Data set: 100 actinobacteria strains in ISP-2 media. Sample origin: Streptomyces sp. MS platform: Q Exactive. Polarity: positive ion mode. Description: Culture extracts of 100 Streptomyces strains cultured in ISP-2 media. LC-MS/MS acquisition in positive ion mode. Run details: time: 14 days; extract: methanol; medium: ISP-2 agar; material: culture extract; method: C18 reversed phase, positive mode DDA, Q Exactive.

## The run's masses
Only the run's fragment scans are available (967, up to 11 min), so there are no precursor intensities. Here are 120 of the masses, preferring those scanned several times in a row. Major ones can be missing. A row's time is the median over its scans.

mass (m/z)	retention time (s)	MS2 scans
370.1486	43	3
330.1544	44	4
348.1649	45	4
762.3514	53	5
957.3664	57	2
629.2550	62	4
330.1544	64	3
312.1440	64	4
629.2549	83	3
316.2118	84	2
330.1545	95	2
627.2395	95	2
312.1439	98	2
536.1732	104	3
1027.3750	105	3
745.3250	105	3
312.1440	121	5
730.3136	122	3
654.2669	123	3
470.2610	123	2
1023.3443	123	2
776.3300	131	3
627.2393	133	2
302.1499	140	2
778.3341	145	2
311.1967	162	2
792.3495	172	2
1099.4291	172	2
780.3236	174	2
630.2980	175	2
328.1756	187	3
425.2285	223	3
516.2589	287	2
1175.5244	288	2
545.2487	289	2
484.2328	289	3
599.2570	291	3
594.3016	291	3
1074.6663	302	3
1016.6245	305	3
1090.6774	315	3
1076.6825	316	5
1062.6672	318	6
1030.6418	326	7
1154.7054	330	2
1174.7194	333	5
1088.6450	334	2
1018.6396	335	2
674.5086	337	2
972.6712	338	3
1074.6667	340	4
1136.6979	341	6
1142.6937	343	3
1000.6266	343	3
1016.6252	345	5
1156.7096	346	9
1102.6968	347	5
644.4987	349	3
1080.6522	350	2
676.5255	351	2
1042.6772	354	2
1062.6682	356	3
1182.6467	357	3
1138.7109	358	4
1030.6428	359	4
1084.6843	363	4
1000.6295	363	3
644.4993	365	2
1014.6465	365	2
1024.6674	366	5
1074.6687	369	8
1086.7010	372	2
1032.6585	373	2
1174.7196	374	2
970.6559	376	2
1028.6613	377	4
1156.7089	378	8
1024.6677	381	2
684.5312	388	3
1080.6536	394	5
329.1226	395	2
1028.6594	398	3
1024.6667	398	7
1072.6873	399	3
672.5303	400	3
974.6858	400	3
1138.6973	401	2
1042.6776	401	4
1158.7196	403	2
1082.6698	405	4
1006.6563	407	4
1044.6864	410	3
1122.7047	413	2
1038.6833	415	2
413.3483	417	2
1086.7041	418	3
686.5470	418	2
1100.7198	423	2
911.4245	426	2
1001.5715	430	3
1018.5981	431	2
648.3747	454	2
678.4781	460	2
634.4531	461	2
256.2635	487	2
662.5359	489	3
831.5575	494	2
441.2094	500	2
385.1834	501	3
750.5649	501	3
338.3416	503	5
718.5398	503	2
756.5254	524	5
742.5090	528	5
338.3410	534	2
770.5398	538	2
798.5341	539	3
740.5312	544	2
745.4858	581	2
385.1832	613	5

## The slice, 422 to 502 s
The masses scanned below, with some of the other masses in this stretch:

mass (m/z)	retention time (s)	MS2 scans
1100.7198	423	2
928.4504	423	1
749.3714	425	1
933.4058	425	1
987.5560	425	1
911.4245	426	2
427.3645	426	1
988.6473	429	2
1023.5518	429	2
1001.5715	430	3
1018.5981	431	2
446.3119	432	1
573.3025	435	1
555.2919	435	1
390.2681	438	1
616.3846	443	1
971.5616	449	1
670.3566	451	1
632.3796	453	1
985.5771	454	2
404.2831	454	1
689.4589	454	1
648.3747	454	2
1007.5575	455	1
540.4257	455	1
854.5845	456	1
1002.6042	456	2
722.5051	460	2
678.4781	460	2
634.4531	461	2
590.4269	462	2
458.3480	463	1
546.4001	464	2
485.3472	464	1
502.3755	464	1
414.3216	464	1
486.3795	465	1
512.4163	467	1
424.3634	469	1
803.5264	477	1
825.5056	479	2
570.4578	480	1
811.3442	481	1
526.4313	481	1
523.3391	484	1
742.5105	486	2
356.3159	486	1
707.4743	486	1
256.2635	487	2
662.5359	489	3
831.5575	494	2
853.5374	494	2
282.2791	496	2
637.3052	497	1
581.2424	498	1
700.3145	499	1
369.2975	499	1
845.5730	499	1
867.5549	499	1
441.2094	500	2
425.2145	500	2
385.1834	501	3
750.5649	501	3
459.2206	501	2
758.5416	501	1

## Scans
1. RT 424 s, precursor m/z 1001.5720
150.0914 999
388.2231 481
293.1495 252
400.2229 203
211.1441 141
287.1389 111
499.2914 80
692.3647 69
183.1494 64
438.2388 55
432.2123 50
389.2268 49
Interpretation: C53H77N8O11+; most likely C53H76N8O11 as [M+H]+. No structure assigned. Class: Peptidomimetics.
Fragment ions:
  287.1389 C16H19N2O3+
  211.1441 C11H19N2O2+
  183.1494 C10H19N2O+
  150.0914 C9H12NO+

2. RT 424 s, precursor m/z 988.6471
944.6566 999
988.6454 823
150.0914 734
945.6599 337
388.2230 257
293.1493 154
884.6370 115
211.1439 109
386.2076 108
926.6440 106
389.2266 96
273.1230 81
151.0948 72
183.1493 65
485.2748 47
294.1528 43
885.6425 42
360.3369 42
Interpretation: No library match. Formula: undetermined. Precursor loses CO2 to 944.6566. Fragments with one fitting formula: 150.0914 C9H12NO+.

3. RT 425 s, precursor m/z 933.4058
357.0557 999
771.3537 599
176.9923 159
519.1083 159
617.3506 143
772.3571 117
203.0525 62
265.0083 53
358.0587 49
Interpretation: Tentative composition C38H71NaO22P+.
Fragment ions:
  771.3537 C32H61NaO17P+
  265.0083 C6H11NaO8P+
  203.0525 C6H12NaO6+
  176.9923 C3H7NaO5P+

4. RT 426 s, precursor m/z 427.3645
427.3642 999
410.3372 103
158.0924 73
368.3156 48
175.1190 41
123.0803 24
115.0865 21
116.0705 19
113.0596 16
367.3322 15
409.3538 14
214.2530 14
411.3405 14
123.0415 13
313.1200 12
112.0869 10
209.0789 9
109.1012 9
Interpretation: C23H47N4O3+; most likely C23H46N4O3 as [M+H]+. No structure assigned. Class: Carboxylic acids and derivatives.
Chance of each structure for C23H46N4O3 [M+H]+:
  CCCCCCCCCCCCCCCCC(=O)NC(CCCNC(=N)N)C(=O)O (in silico): 12%
  not listed: 88%
Fragment ions:
  427.3642 precursor
  410.3372 C23H44N3O3+ (NH3 lost)
  409.3538 C23H45N4O2+ (H2O lost)
  368.3156 C22H42NO3+ (CH5N3 lost)
  367.3322 C22H43N2O2+ (CH4N2O lost)
  214.2530 C14H32N+
  175.1190 C6H15N4O2+
  158.0924 C6H12N3O2+
  123.0803 C8H11O+
  116.0705 C5H10NO2+
  115.0865 C5H11N2O+
  113.0596 C6H9O2+
  112.0869 C5H10N3+
  109.1012 C8H13+

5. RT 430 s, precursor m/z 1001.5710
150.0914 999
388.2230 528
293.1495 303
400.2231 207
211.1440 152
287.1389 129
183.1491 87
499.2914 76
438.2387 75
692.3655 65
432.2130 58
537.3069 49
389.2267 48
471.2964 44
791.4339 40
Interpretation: C53H77N8O11+; most likely C53H76N8O11 as [M+H]+. No structure assigned.
Fragment ions:
  287.1389 C16H19N2O3+
  211.1440 C11H19N2O2+
  183.1491 C10H19N2O+
  150.0914 C9H12NO+

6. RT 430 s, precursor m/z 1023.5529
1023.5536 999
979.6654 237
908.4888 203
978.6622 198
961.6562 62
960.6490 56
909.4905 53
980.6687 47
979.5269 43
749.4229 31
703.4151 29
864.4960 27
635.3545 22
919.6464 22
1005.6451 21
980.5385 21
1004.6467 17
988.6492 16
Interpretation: Comes out with scan 1, and the two masses fit one molecule, C53H76N8O11, as [M+H]+ there and [M+Na]+ here. That would make the ion C53H76N8NaO11+.

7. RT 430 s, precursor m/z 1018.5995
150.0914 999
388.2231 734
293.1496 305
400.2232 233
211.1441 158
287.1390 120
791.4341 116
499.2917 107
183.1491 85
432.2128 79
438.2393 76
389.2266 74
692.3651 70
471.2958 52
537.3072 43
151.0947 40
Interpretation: Elutes with scan 1, and the two masses fit one molecule, C53H76N8O11, as [M+H]+ there and [M+NH4]+ here. So this ion is probably C53H80N9O11+.
Fragment ions:
  287.1390 C16H19N2O3+
  211.1441 C11H19N2O2+
  183.1491 C10H19N2O+
  150.0914 C9H12NO+

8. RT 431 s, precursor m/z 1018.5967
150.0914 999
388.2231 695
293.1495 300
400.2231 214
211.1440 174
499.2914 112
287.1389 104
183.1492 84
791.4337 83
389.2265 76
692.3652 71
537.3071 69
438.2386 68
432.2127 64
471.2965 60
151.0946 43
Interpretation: Comes out with scan 1, and the two masses fit one molecule, C53H76N8O11, as [M+H]+ there and [M+NH4]+ here. The ion is then C53H80N9O11+.
Fragment ions:
  287.1389 C16H19N2O3+
  211.1440 C11H19N2O2+
  183.1492 C10H19N2O+
  150.0914 C9H12NO+

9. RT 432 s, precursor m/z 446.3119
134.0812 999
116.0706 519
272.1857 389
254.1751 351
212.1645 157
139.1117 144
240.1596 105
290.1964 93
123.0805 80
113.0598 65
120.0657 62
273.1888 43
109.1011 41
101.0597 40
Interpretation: C23H44NO7+; most likely C23H43NO7 as [M+H]+. No structure assigned. Class: Carboxylic acids and derivatives.
Fragment ions:
  290.1964 C14H28NO5+
  272.1857 C14H26NO4+
  254.1751 C14H24NO3+
  240.1596 C13H22NO3+
  212.1645 C12H22NO2+
  139.1117 C9H15O+
  134.0812 C5H12NO3+
  123.0805 C8H11O+
  120.0657 C4H10NO3+
  116.0706 C5H10NO2+
  113.0598 C6H9O2+
  109.1011 C8H13+
  101.0597 C5H9O2+

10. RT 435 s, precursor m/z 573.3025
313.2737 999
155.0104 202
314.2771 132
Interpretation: Likely the lipid LPI 16:0 (C25H49O12P, [M+H]+).
Fragment ions:
  313.2737 C19H37O3+
  155.0104 C3H8O5P+

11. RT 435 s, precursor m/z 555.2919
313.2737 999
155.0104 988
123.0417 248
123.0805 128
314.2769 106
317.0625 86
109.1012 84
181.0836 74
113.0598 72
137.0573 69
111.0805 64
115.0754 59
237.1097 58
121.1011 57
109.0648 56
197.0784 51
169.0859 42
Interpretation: Likely the lipid LPI 16:0 (C25H49O12P, [M+H-H2O]+). A better scan would help confirm this.
Fragment ions:
  317.0625 C9H18O10P+
  313.2737 C19H37O3+
  169.0859 C9H13O3+
  155.0104 C3H8O5P+
  123.0805 C8H11O+
  121.1011 C9H13+
  115.0754 C6H11O2+
  113.0598 C6H9O2+
  111.0805 C7H11O+
  109.1012 C8H13+
  109.0648 C7H9O+

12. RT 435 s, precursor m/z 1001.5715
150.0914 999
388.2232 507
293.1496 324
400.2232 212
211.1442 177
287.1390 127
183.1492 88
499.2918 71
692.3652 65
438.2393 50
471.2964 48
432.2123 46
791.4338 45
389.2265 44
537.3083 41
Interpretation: C53H77N8O11+; most likely C53H76N8O11 as [M+H]+. No structure assigned.
Fragment ions:
  287.1390 C16H19N2O3+
  211.1442 C11H19N2O2+
  183.1492 C10H19N2O+
  150.0914 C9H12NO+

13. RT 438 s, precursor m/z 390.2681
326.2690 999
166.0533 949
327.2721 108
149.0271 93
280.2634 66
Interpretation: C20H40NO4S+; most likely C20H39NO4S as [M+H]+. No structure assigned. Class: Carboxylic acids and derivatives.
Chance of each structure for C20H39NO4S [M+H]+:
  4-methylsulfinyl-2-(pentadecanoylamino)butanoic acid, CCCCCCCCCCCCCCC(=O)NC(CCS(C)=O)C(=O)O (in silico): 14%
  not listed: 86%
Fragment ions:
  326.2690 C19H36NO3+ (CH4OS lost)
  280.2634 C18H34NO+
  166.0533 C5H12NO3S+
  149.0271 C5H9O3S+

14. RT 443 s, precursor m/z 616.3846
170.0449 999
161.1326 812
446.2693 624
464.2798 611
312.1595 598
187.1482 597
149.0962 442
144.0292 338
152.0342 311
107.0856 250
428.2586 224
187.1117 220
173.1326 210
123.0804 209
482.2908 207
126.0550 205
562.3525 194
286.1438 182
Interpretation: C35H54NO8+; most likely C35H53NO8 as [M+H]+. No structure assigned.
Fragment ions:
  562.3525 C35H48NO5+ (3 H2O lost)
  482.2908 C29H40NO5+
  312.1595 C19H22NO3+
  286.1438 C17H20NO3+
  187.1482 C14H19+
  187.1117 C13H15O+
  173.1326 C13H17+
  170.0449 C7H8NO4+
  161.1326 C12H17+
  152.0342 C7H6NO3+
  149.0962 C10H13O+
  144.0292 C5H6NO4+
  126.0550 C6H8NO2+
  123.0804 C8H11O+
  107.0856 C8H11+

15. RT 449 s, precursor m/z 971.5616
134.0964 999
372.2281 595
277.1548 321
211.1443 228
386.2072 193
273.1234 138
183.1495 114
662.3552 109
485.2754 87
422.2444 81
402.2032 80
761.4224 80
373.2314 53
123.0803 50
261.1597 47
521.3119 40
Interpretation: C52H75N8O10+; most likely C52H74N8O10 as [M+H]+. No structure assigned.
Fragment ions:
  422.2444 C25H32N3O3+
  372.2281 C21H30N3O3+
  277.1548 C15H21N2O3+
  273.1234 C15H17N2O3+
  261.1597 C15H21N2O2+
  211.1443 C11H19N2O2+
  183.1495 C10H19N2O+
  134.0964 C9H12N+
  123.0803 C8H11O+

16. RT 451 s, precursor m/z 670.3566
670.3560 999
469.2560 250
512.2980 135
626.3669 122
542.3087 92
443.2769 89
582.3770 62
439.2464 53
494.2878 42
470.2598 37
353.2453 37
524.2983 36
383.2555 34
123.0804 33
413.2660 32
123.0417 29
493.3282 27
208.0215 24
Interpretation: C35H53NNaO10+; most likely C35H53NO10 as [M+Na]+. No structure assigned.
Fragment ions:
  670.3560 precursor
  626.3669 C34H53NNaO8+ (CO2 lost)
  524.2983 C29H43NNaO6+
  493.3282 C30H46NaO4+
  413.2660 C24H38NaO4+
  383.2555 C23H36NaO3+
  353.2453 C22H34NaO2+
  208.0215 C7H7NNaO5+
  123.0804 C8H11O+
  123.0417 C5H8NaO2+

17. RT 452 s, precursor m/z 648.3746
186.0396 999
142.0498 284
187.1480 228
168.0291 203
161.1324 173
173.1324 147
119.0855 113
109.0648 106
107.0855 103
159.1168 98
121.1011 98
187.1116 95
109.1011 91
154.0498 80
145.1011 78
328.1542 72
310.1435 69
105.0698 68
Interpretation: Comes out with scan 16, and the two masses fit one molecule, C35H53NO10, as [M+Na]+ there and [M+H]+ here. That would make the ion C35H54NO10+.
Fragment ions:
  328.1542 C19H22NO4+
  310.1435 C19H20NO3+
  187.1480 C14H19+
  187.1116 C13H15O+
  186.0396 C7H8NO5+
  173.1324 C13H17+
  168.0291 C7H6NO4+
  161.1324 C12H17+
  159.1168 C12H15+
  154.0498 C7H8NO3+
  145.1011 C11H13+
  142.0498 C6H8NO3+
  121.1011 C9H13+
  119.0855 C9H11+
  109.1011 C8H13+
  109.0648 C7H9O+
  107.0855 C8H11+
  105.0698 C8H9+

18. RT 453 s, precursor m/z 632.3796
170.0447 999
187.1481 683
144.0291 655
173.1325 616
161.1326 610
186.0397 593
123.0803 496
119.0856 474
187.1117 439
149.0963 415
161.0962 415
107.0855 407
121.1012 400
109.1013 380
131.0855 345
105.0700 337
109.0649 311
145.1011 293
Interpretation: Composition C35H54NO9+; not identified further.
Fragment ions:
  187.1481 C14H19+
  187.1117 C13H15O+
  186.0397 C7H8NO5+
  173.1325 C13H17+
  170.0447 C7H8NO4+
  161.1326 C12H17+
  161.0962 C11H13O+
  149.0963 C10H13O+
  145.1011 C11H13+
  144.0291 C5H6NO4+
  131.0855 C10H11+
  123.0803 C8H11O+
  121.1012 C9H13+
  119.0856 C9H11+
  109.1013 C8H13+
  109.0649 C7H9O+
  107.0855 C8H11+
  105.0700 C8H9+

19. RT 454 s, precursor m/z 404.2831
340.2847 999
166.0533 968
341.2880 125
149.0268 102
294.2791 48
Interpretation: C21H42NO4S+; most likely C21H41NO4S as [M+H]+. No structure assigned. Class: Carboxylic acids and derivatives.
Chance of each structure for C21H41NO4S [M+H]+:
  2-(hexadecanoylamino)-4-methylsulfinylbutanoic acid, CCCCCCCCCCCCCCCC(=O)NC(CCS(C)=O)C(=O)O (in silico): 14%
  not listed: 86%
Fragment ions:
  340.2847 C20H38NO3+ (CH4OS lost)
  294.2791 C19H36NO+
  166.0533 C5H12NO3S+
  149.0268 C5H9O3S+

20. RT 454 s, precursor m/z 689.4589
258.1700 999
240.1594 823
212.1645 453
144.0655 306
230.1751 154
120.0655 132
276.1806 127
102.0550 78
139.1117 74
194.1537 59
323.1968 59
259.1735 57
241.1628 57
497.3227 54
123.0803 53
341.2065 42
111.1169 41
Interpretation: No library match. Formula: undetermined. Fragments with one fitting formula: 144.0655 C6H10NO3+, 120.0655 C4H10NO3+, 102.0550 C4H8NO2+.

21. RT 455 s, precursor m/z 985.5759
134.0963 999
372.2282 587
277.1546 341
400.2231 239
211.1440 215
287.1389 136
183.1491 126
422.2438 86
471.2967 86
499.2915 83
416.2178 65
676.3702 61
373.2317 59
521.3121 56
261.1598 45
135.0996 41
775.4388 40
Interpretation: Tentative composition C53H77N8O10+. Another ion of the same compound would help confirm this.
Fragment ions:
  676.3702 C37H50N5O7+
  422.2438 C25H32N3O3+
  372.2282 C21H30N3O3+
  287.1389 C16H19N2O3+
  277.1546 C15H21N2O3+
  261.1598 C15H21N2O2+
  211.1440 C11H19N2O2+
  183.1491 C10H19N2O+
  134.0963 C9H12N+

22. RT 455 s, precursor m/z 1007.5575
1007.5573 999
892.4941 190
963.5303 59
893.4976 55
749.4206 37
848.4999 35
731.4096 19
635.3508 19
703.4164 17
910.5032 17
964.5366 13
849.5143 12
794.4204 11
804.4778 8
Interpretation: [M+Na]+ of C53H76N8O10; a weak lead is CCC(=O)NC1C(=O)NC(Cc2ccccc2)C(=O)NC(CC(C)C)C(=O)NC(C(C)C)C(=O)N2CCCC2C(=O)NC(CC(C)C)C(=O)N(C)C(Cc2ccccc2)C(=O)N2CCCC2C(=O)OC1C or something close to it. Another ion of the same compound would help confirm this.
Fragment ions:
  1007.5573 precursor
  804.4778 C45H63N7NaO5+

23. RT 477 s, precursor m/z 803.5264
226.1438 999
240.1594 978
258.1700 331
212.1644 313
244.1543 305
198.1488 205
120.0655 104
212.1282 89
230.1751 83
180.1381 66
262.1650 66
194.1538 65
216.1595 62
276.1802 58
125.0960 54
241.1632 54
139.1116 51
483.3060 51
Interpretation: Tentative composition C41H75N2O13+. Another ion of the same compound would help confirm this.
Fragment ions:
  483.3060 C25H43N2O7+
  276.1802 C13H26NO5+
  262.1650 C12H24NO5+
  258.1700 C13H24NO4+
  244.1543 C12H22NO4+
  240.1594 C13H22NO3+
  230.1751 C12H24NO3+
  226.1438 C12H20NO3+
  216.1595 C11H22NO3+
  212.1644 C12H22NO2+
  212.1282 C11H18NO3+
  198.1488 C11H20NO2+
  194.1538 C12H20NO+
  180.1381 C11H18NO+
  139.1116 C9H15O+
  125.0960 C8H13O+
  120.0655 C4H10NO3+

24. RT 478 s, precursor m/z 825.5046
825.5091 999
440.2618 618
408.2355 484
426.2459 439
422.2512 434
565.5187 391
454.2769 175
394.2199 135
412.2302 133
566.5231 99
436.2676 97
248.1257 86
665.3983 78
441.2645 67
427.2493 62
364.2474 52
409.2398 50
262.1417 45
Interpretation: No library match. Formula: undetermined.

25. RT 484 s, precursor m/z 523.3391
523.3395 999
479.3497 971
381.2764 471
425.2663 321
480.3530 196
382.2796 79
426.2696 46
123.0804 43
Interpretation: Tentative composition C31H48NaO5+.
Fragment ions:
  523.3395 precursor
  479.3497 C30H48NaO3+ (CO2 lost)
  381.2764 C24H38NaO2+
  123.0804 C8H11O+

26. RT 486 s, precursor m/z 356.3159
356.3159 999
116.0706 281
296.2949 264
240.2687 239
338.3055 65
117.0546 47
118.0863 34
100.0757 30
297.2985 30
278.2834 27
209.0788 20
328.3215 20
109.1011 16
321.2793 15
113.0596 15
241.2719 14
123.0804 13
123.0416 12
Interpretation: Tentative composition C21H42NO3+.
Fragment ions:
  356.3159 precursor
  338.3055 C21H40NO2+ (H2O lost)
  328.3215 C20H42NO2+ (CO lost)
  321.2793 C21H37O2+ (H2O + NH3 lost)
  296.2949 C19H38NO+ (C2H4O2 lost)
  278.2834 C19H36N+ (C2H6O3 lost)
  240.2687 C16H34N+
  123.0804 C8H11O+
  118.0863 C5H12NO2+
  117.0546 C5H9O3+
  116.0706 C5H10NO2+
  113.0596 C6H9O2+
  109.1011 C8H13+
  100.0757 C5H10NO+

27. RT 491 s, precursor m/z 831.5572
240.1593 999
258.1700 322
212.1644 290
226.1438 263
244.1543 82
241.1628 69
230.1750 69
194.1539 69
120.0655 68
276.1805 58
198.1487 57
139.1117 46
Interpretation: Tentative composition C43H79N2O13+. Another ion of the same compound would help confirm this.
Fragment ions:
  276.1805 C13H26NO5+
  258.1700 C13H24NO4+
  244.1543 C12H22NO4+
  240.1593 C13H22NO3+
  230.1750 C12H24NO3+
  226.1438 C12H20NO3+
  212.1644 C12H22NO2+
  198.1487 C11H20NO2+
  194.1539 C12H20NO+
  139.1117 C9H15O+
  120.0655 C4H10NO3+

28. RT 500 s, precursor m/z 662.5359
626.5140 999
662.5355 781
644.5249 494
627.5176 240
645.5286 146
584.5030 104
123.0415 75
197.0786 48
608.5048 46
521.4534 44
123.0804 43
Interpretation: Tentative composition C40H72NO6+.
Fragment ions:
  662.5355 precursor
  644.5249 C40H70NO5+ (H2O lost)
  626.5140 C40H68NO4+ (2 H2O lost)
  608.5048 C40H66NO3+ (3 H2O lost)
  584.5030 C38H66NO3+ (C2H6O3 lost)
  123.0804 C8H11O+

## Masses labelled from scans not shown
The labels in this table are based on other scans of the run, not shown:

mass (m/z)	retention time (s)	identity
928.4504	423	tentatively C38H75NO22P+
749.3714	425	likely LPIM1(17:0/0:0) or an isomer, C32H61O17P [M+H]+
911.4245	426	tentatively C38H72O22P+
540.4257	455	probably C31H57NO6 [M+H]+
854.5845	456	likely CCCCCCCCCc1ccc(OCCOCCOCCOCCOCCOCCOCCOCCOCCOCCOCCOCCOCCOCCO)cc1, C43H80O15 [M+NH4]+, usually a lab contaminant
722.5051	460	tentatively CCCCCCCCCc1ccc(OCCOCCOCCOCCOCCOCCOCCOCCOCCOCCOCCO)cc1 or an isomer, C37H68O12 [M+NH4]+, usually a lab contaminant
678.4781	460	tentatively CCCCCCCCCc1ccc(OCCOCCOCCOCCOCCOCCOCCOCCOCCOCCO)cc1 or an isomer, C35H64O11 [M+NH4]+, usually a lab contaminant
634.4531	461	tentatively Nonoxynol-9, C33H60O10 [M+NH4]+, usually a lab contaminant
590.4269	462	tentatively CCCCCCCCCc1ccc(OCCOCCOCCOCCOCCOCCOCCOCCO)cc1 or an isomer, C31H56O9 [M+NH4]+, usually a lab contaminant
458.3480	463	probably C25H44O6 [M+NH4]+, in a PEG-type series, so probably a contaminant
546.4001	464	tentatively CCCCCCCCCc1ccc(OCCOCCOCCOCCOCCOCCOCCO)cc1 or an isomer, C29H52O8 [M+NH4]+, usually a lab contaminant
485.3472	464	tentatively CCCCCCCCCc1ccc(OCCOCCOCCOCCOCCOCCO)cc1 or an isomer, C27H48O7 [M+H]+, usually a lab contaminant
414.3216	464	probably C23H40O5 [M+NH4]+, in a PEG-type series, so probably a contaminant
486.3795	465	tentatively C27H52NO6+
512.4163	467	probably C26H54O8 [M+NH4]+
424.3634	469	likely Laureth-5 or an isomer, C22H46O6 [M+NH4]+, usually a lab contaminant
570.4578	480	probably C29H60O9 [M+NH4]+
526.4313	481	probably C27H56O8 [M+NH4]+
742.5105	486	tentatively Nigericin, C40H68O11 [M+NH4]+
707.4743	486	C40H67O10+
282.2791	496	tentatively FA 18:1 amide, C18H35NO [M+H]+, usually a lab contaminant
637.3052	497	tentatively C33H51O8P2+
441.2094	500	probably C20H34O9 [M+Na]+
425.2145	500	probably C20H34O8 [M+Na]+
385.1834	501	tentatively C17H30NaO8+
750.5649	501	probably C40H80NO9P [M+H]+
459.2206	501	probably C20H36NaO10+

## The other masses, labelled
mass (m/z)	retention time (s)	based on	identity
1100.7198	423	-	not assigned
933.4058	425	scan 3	tentatively C38H71NaO22P+
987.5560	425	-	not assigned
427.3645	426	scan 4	probably C23H46N4O3 [M+H]+
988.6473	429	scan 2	not assigned
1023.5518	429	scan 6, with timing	probably [M+Na]+ of the molecule that gives 1001.5715 (C53H76N8O11)
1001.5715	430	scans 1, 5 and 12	probably C53H76N8O11 [M+H]+
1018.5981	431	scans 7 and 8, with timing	probably [M+NH4]+ of the molecule that gives 1001.5715 (C53H76N8O11)
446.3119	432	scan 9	probably C23H43NO7 [M+H]+
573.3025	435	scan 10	likely LPI 16:0, C25H49O12P [M+H]+
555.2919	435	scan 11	likely LPI 16:0, C25H49O12P [M+H-H2O]+
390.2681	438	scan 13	probably C20H39NO4S [M+H]+
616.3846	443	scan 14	probably C35H53NO8 [M+H]+
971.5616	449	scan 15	probably C52H74N8O10 [M+H]+
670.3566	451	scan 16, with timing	probably [M+Na]+ of the molecule that gives 648.3747 (C35H53NO10)
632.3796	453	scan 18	C35H54NO9+
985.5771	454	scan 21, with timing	probably [M+H]+ of the molecule that gives 1007.5575 (C53H76N8O10)
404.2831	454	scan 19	probably C21H41NO4S [M+H]+
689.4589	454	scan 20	not assigned
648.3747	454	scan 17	probably C35H53NO10 [M+H]+
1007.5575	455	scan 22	tentatively CCC(=O)NC1C(=O)NC(Cc2ccccc2)C(=O)NC(CC(C)C)C(=O)NC(C(C)C)C(=O)N2CCCC2C(=O)NC(CC(C)C)C(=O)N(C)C(Cc2ccccc2)C(=O)N2CCCC2C(=O)OC1C or an isomer, C53H76N8O10 [M+Na]+
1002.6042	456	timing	probably [M+NH4]+ of the molecule that gives 1007.5575 (C53H76N8O10)
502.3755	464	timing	probably [M+NH4]+ of the molecule that gives 485.3472 (tentatively CCCCCCCCCc1ccc(OCCOCCOCCOCCOCCOCCO)cc1 or an isomer), usually a lab contaminant
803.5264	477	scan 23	tentatively C41H75N2O13+
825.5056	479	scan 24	not assigned
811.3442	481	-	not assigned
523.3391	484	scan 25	tentatively C31H48NaO5+
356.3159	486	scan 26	tentatively C21H42NO3+
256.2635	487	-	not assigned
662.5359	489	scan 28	tentatively C40H72NO6+
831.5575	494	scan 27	tentatively C43H79N2O13+
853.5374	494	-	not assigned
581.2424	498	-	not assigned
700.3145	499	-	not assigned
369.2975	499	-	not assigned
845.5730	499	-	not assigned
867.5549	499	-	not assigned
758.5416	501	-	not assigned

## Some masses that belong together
- At 430 s, 3 masses probably come from one molecule, C53H76N8O11: 1001.5715 [M+H]+, 1023.5518 [M+Na]+ and 1018.5981 [M+NH4]+.
- At 454 s, 2 masses probably come from one molecule, C35H53NO10: 648.3747 [M+H]+ and 670.3566 [M+Na]+.
- At 455 s, 3 masses probably come from one molecule, tentatively CCC(=O)NC1C(=O)NC(Cc2ccccc2)C(=O)NC(CC(C)C)C(=O)NC(C(C)C)C(=O)N2CCCC2C(=O)NC(CC(C)C)C(=O)N(C)C(Cc2ccccc2)C(=O)N2CCCC2C(=O)OC1C or an isomer (C53H76N8O10): 1007.5575 [M+Na]+, 985.5771 [M+H]+ and 1002.6042 [M+NH4]+.
- At 464 s, 2 masses probably come from one molecule, tentatively CCCCCCCCCc1ccc(OCCOCCOCCOCCOCCOCCO)cc1 or an isomer (C27H48O7), usually a lab contaminant: 485.3472 [M+H]+ and 502.3755 [M+NH4]+.